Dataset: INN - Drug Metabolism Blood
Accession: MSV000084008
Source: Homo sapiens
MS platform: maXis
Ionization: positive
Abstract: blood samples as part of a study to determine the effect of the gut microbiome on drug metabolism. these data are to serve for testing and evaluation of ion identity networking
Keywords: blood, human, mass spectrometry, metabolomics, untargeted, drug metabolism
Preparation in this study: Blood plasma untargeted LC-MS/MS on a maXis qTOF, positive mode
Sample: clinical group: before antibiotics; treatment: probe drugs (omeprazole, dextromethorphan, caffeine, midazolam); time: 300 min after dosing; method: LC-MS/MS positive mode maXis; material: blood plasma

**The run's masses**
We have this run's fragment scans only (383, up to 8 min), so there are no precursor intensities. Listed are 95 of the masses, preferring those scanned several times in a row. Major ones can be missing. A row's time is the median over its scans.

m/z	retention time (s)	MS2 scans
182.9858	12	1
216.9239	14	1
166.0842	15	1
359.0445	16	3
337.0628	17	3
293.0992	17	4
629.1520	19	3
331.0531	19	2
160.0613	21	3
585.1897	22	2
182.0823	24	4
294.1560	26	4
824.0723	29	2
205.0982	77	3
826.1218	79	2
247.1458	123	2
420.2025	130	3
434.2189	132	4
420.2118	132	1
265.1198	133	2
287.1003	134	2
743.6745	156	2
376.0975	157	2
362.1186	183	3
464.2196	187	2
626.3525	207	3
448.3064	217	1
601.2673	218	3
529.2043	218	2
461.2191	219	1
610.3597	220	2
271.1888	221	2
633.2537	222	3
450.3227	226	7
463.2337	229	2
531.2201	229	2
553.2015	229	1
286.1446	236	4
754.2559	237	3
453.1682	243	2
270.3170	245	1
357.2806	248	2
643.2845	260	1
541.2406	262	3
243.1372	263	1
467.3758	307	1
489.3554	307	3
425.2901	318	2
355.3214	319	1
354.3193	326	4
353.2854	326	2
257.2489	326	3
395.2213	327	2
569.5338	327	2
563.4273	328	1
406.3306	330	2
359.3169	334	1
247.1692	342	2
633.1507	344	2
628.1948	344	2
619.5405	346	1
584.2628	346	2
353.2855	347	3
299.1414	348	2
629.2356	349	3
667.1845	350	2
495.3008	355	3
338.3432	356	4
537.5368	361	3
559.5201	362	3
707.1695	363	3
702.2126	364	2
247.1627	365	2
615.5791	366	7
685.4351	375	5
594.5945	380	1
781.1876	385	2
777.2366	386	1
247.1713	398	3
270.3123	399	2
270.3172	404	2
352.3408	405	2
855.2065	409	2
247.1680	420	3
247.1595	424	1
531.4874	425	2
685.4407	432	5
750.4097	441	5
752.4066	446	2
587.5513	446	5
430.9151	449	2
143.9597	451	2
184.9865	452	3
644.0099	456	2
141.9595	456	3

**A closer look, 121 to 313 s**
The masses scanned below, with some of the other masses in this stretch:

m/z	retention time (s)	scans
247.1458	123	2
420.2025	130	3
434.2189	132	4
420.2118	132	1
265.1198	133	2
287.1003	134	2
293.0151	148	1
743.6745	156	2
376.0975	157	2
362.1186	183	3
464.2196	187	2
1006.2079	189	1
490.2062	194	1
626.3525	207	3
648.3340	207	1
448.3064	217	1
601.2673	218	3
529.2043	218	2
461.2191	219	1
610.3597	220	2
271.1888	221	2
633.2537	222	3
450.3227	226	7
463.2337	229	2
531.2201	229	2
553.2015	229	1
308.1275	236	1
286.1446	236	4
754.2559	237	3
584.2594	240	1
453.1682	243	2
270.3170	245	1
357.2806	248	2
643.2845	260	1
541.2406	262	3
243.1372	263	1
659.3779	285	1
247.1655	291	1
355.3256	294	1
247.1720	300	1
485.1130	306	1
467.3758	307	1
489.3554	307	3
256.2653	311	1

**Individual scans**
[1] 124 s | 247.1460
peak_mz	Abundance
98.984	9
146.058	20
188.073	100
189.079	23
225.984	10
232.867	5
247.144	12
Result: The ion is C14H19N2O2+.
Peaks:
- 146.058 C9H8NO+
- 188.073 C11H10NO2+
- 247.144 precursor

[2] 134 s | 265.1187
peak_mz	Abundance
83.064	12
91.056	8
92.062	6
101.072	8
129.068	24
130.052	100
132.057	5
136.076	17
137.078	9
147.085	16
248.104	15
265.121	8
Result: C13H16N2O4, [M+H]+: Phenylacetylglutamine or an isomer (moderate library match). NC(=O)CCC(NC(=O)Cc1ccccc1)C(=O)O. Belongs to Organic acids and derivatives / Carboxylic acids and derivatives.
Peaks:
- 91.056 C7H7+
- 101.072 C4H9N2O+
- 129.068 C5H9N2O2+
- 130.052 C5H8NO3+
- 136.076 C8H10NO+
- 265.121 precursor

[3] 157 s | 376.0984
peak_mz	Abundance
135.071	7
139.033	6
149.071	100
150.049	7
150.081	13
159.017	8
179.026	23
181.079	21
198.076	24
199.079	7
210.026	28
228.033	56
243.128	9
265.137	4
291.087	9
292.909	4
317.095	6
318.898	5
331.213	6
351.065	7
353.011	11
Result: COc1ccc2nc(S(=O)Cc3ncc(C(=O)O)c(OC)c3C)[nH]c2c1; C17H17N3O5S, [M+H]+. No standard was run. Class: Benzimidazoles.
Possible structures for C17H17N3O5S [M+H]+ (probability):
- COc1ccc2nc(S(=O)Cc3ncc(C(=O)O)c(OC)c3C)[nH]c2c1 1.00
- none of these 0.00
Peaks:
- 139.033 C6H7N2S+
- 149.071 C8H9N2O+
- 179.026 C8H7N2OS+
- 181.079 C9H13N2S+
- 198.076 C9H12NO4+
- 228.033 C9H10NO4S+
- 317.095 C16H17N2O3S+

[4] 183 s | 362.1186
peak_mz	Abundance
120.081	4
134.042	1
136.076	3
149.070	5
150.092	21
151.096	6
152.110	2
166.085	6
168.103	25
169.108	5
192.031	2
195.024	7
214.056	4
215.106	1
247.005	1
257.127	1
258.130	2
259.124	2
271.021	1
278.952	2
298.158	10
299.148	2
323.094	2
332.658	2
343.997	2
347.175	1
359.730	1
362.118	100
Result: Omeprazole sulfone, COc1ccc2nc(S(=O)(=O)Cc3ncc(C)c(OC)c3C)[nH]c2c1; C17H19N3O4S, [M+H]+. No standard was run. Class: Benzimidazoles.
Possible structures for C17H19N3O4S [M+H]+ (probability):
- Omeprazole sulfone, COc1ccc2nc(S(=O)(=O)Cc3ncc(C)c(OC)c3C)[nH]c2c1 0.92
- none of these 0.08
Peaks:
- 120.081 C8H10N+
- 136.076 C8H10NO+
- 149.070 C8H9N2O+
- 150.092 C9H12NO+
- 166.085 C9H12NO2+
- 168.103 C9H14NO2+
- 215.106 C14H15O2+
- 247.005 C12H7O4S+
- 257.127 C15H17N2O2+
- 259.124 C15H19N2S+
- 298.158 C17H20N3O2+
- 362.118 precursor

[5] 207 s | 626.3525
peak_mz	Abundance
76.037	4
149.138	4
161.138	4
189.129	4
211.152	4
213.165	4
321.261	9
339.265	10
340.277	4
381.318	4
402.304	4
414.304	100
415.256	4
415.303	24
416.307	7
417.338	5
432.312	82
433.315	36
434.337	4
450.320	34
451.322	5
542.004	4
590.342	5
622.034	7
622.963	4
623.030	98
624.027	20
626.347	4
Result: Likely formula C32H51NO11 ([M+H]+, ion C32H52NO11+). Class: Steroids and steroid derivatives.
Possible structures for C32H51NO11 [M+H]+ (probability):
- Glycochenodeoxycholic acid 3-glucuronide, CC(CCC(=O)NCC(=O)O)C1CCC2C3C(O)CC4CC(OC5OC(C(=O)O)C(O)C(O)C5O)CCC4(C)C3CCC12C 0.23
- CC(CCC(=O)NCC(=O)O)C1CCC2C3CCC4CC(OC5OC(C(=O)O)C(O)C(O)C5O)CCC4(C)C3CC(O)C12C (in silico) 0.08
- none of these 0.69
Peaks:
- 213.165 C16H21+
- 339.265 C24H35O+
- 381.318 C27H41O+
- 414.304 C26H40NO3+
- 417.338 C27H45O3+
- 432.312 C26H42NO4+
- 450.320 C26H44NO5+
- 626.347 precursor

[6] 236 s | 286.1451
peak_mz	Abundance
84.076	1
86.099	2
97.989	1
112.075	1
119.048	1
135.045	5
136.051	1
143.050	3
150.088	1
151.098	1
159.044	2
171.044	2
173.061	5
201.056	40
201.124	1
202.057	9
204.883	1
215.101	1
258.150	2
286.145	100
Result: Tentative: Piperine (C17H19NO3, [M+H]+), O=C(C=CC=Cc1ccc2c(c1)OCO2)N1CCCCC1, or a close isomer. Compound class: Alkaloids and derivatives.
Peaks:
- 112.075 C6H10NO+
- 135.045 C8H7O2+
- 143.050 C10H7O+
- 159.044 C10H7O2+
- 171.044 C11H7O2+
- 173.061 C11H9O2+
- 201.056 C12H9O3+
- 286.145 precursor

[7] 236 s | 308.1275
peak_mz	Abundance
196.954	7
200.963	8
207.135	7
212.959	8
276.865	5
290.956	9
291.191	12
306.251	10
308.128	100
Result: Comes out with scan 6, and the two masses fit one molecule, C17H19NO3, as [M+H]+ there and [M+Na]+ here. The ion is then C17H19NNaO3+.

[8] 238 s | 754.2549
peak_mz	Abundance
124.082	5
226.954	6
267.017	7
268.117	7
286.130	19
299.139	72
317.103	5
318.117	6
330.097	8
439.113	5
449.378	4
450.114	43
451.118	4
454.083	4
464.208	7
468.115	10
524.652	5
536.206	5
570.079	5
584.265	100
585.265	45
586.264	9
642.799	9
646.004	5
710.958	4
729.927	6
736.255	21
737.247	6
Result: Tentative formulas, best first: C34H44NO18+ 0.36; C27H48NO23+ 0.11.

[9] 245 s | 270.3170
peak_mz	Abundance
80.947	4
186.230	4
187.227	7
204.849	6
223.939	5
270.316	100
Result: The ion is C18H40N+. This scan alone may not settle the call.

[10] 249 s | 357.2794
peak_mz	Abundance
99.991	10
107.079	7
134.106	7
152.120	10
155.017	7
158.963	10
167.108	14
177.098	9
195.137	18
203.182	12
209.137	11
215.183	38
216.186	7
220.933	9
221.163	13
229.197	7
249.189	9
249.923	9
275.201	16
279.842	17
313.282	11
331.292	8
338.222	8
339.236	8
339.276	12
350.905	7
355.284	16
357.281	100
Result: Tentative composition C24H37O2+. This scan alone may not settle the call.

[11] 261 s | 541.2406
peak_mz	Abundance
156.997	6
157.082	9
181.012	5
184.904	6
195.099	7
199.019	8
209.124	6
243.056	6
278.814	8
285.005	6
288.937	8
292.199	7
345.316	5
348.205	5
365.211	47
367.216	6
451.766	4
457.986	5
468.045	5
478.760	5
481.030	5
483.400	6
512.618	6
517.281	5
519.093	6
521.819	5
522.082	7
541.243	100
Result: Tentative composition C28H38NaO9+.
Peaks:
- 157.082 C6H14NaO3+
- 195.099 C9H16NaO3+
- 541.243 precursor

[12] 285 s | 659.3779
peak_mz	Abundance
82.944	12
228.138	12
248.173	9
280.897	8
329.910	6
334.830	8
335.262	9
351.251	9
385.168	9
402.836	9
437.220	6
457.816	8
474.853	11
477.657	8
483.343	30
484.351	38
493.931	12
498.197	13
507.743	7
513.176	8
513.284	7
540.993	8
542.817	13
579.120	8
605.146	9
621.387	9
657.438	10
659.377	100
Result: Tentative composition C35H56NaO10+.

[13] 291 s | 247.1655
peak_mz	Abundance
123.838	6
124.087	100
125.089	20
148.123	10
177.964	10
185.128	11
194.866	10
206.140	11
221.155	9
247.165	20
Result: Tentative composition C12H19N6+. This scan alone may not settle the call.
Peaks:
- 124.087 C6H10N3+
- 206.140 C10H16N5+
- 247.165 precursor

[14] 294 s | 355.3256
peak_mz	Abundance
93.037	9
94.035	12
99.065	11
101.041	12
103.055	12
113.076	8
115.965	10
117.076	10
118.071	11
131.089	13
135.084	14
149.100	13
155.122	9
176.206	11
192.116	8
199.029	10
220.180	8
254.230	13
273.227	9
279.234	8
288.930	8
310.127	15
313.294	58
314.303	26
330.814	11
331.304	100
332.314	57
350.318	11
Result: By mass alone: 99.065 C3H7N4+.

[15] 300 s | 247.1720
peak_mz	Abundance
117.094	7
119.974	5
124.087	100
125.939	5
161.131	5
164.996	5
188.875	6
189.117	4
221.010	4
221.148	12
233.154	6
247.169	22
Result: Tentative composition C16H23O2+. This scan alone may not settle the call.
Peaks:
- 161.131 C12H17+
- 233.154 C15H21O2+
- 247.169 precursor

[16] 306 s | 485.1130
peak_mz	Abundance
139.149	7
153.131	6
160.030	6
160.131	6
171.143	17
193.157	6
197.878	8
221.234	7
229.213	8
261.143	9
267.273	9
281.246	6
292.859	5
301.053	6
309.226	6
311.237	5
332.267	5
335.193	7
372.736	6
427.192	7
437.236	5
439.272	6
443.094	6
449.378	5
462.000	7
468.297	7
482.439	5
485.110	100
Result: Tentative composition C23H21F3N2NaO3S+. This ion alone may not settle the call.

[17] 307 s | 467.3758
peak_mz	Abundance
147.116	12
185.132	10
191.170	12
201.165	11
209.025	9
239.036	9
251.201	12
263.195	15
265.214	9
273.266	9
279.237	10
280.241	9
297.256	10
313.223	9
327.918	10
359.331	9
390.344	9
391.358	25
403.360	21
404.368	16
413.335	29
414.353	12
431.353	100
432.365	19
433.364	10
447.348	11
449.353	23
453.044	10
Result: Tentative composition C28H51O5+. This scan alone may not settle the call.
Peaks:
- 147.116 C11H15+
- 185.132 C14H17+
- 201.165 C15H21+
- 251.201 C16H27O2+
- 265.214 C17H29O2+
- 359.331 C25H43O+
- 391.358 C26H47O2+
- 403.360 C27H47O2+
- 431.353 C28H47O3+

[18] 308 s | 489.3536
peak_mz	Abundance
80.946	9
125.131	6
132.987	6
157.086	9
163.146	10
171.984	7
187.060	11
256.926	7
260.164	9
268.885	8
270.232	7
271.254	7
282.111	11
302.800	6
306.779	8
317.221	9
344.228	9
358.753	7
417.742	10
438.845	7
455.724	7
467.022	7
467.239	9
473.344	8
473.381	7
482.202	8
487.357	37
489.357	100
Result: Tentative composition C30H49O5+. This scan alone may not settle the call.

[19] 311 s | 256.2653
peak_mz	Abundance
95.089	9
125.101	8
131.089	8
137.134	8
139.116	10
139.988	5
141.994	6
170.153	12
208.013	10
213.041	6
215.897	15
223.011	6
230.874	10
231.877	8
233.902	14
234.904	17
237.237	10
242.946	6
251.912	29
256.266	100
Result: Tentative composition C16H34NO+. This scan alone may not settle the call. Some main peaks are unassigned, so the spectrum may be mixed.

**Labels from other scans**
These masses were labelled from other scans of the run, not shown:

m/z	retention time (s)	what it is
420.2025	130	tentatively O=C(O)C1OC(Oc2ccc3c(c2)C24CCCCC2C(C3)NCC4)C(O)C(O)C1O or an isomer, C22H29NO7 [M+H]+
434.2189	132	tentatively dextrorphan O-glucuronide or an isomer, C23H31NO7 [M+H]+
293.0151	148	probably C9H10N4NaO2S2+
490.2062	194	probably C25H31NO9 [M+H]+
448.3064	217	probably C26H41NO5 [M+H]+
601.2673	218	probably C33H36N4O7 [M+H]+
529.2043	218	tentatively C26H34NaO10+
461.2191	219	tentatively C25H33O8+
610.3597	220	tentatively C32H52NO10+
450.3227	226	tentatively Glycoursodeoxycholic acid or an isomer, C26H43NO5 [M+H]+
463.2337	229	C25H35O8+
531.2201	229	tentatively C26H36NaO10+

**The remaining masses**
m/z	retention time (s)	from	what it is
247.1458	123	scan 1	C14H19N2O2+
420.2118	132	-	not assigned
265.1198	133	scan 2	tentatively Phenylacetylglutamine or an isomer, C13H16N2O4 [M+H]+
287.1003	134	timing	probably [M+Na]+ of the molecule that gives 265.1198 (tentatively Phenylacetylglutamine or an isomer)
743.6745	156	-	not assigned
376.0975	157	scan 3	COc1ccc2nc(S(=O)Cc3ncc(C(=O)O)c(OC)c3C)[nH]c2c1, C17H17N3O5S [M+H]+
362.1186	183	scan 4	Omeprazole sulfone, C17H19N3O4S [M+H]+
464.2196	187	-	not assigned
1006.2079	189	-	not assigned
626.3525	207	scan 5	probably C32H51NO11 [M+H]+
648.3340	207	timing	probably [M+Na]+ of the molecule that gives 626.3525 (C32H51NO11)
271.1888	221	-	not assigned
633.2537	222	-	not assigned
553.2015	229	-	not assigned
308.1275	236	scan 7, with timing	probably [M+Na]+ of the molecule that gives 286.1446 (tentatively Piperine or an isomer)
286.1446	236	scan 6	tentatively Piperine or an isomer, C17H19NO3 [M+H]+
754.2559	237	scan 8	not assigned
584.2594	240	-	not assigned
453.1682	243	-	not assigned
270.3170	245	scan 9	probably C18H40N+
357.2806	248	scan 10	tentatively C24H37O2+
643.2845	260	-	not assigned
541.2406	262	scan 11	tentatively C28H38NaO9+
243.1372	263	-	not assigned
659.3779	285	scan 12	tentatively C35H56NaO10+
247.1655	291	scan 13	tentatively C12H19N6+
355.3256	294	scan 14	not assigned
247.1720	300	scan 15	tentatively C16H23O2+
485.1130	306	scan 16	tentatively C23H21F3N2NaO3S+
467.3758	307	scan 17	tentatively C28H51O5+
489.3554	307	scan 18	tentatively C30H49O5+
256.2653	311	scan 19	tentatively C16H34NO+ (the spectrum may be mixed)

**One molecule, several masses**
- At 133 s, 2 masses probably come from one molecule, tentatively Phenylacetylglutamine or an isomer (C13H16N2O4): 265.1198 [M+H]+ and 287.1003 [M+Na]+.
- At 207 s, 2 masses probably come from one molecule, C32H51NO11: 626.3525 [M+H]+ and 648.3340 [M+Na]+.
- At 236 s, 2 masses probably come from one molecule, tentatively Piperine or an isomer (C17H19NO3): 286.1446 [M+H]+ and 308.1275 [M+Na]+.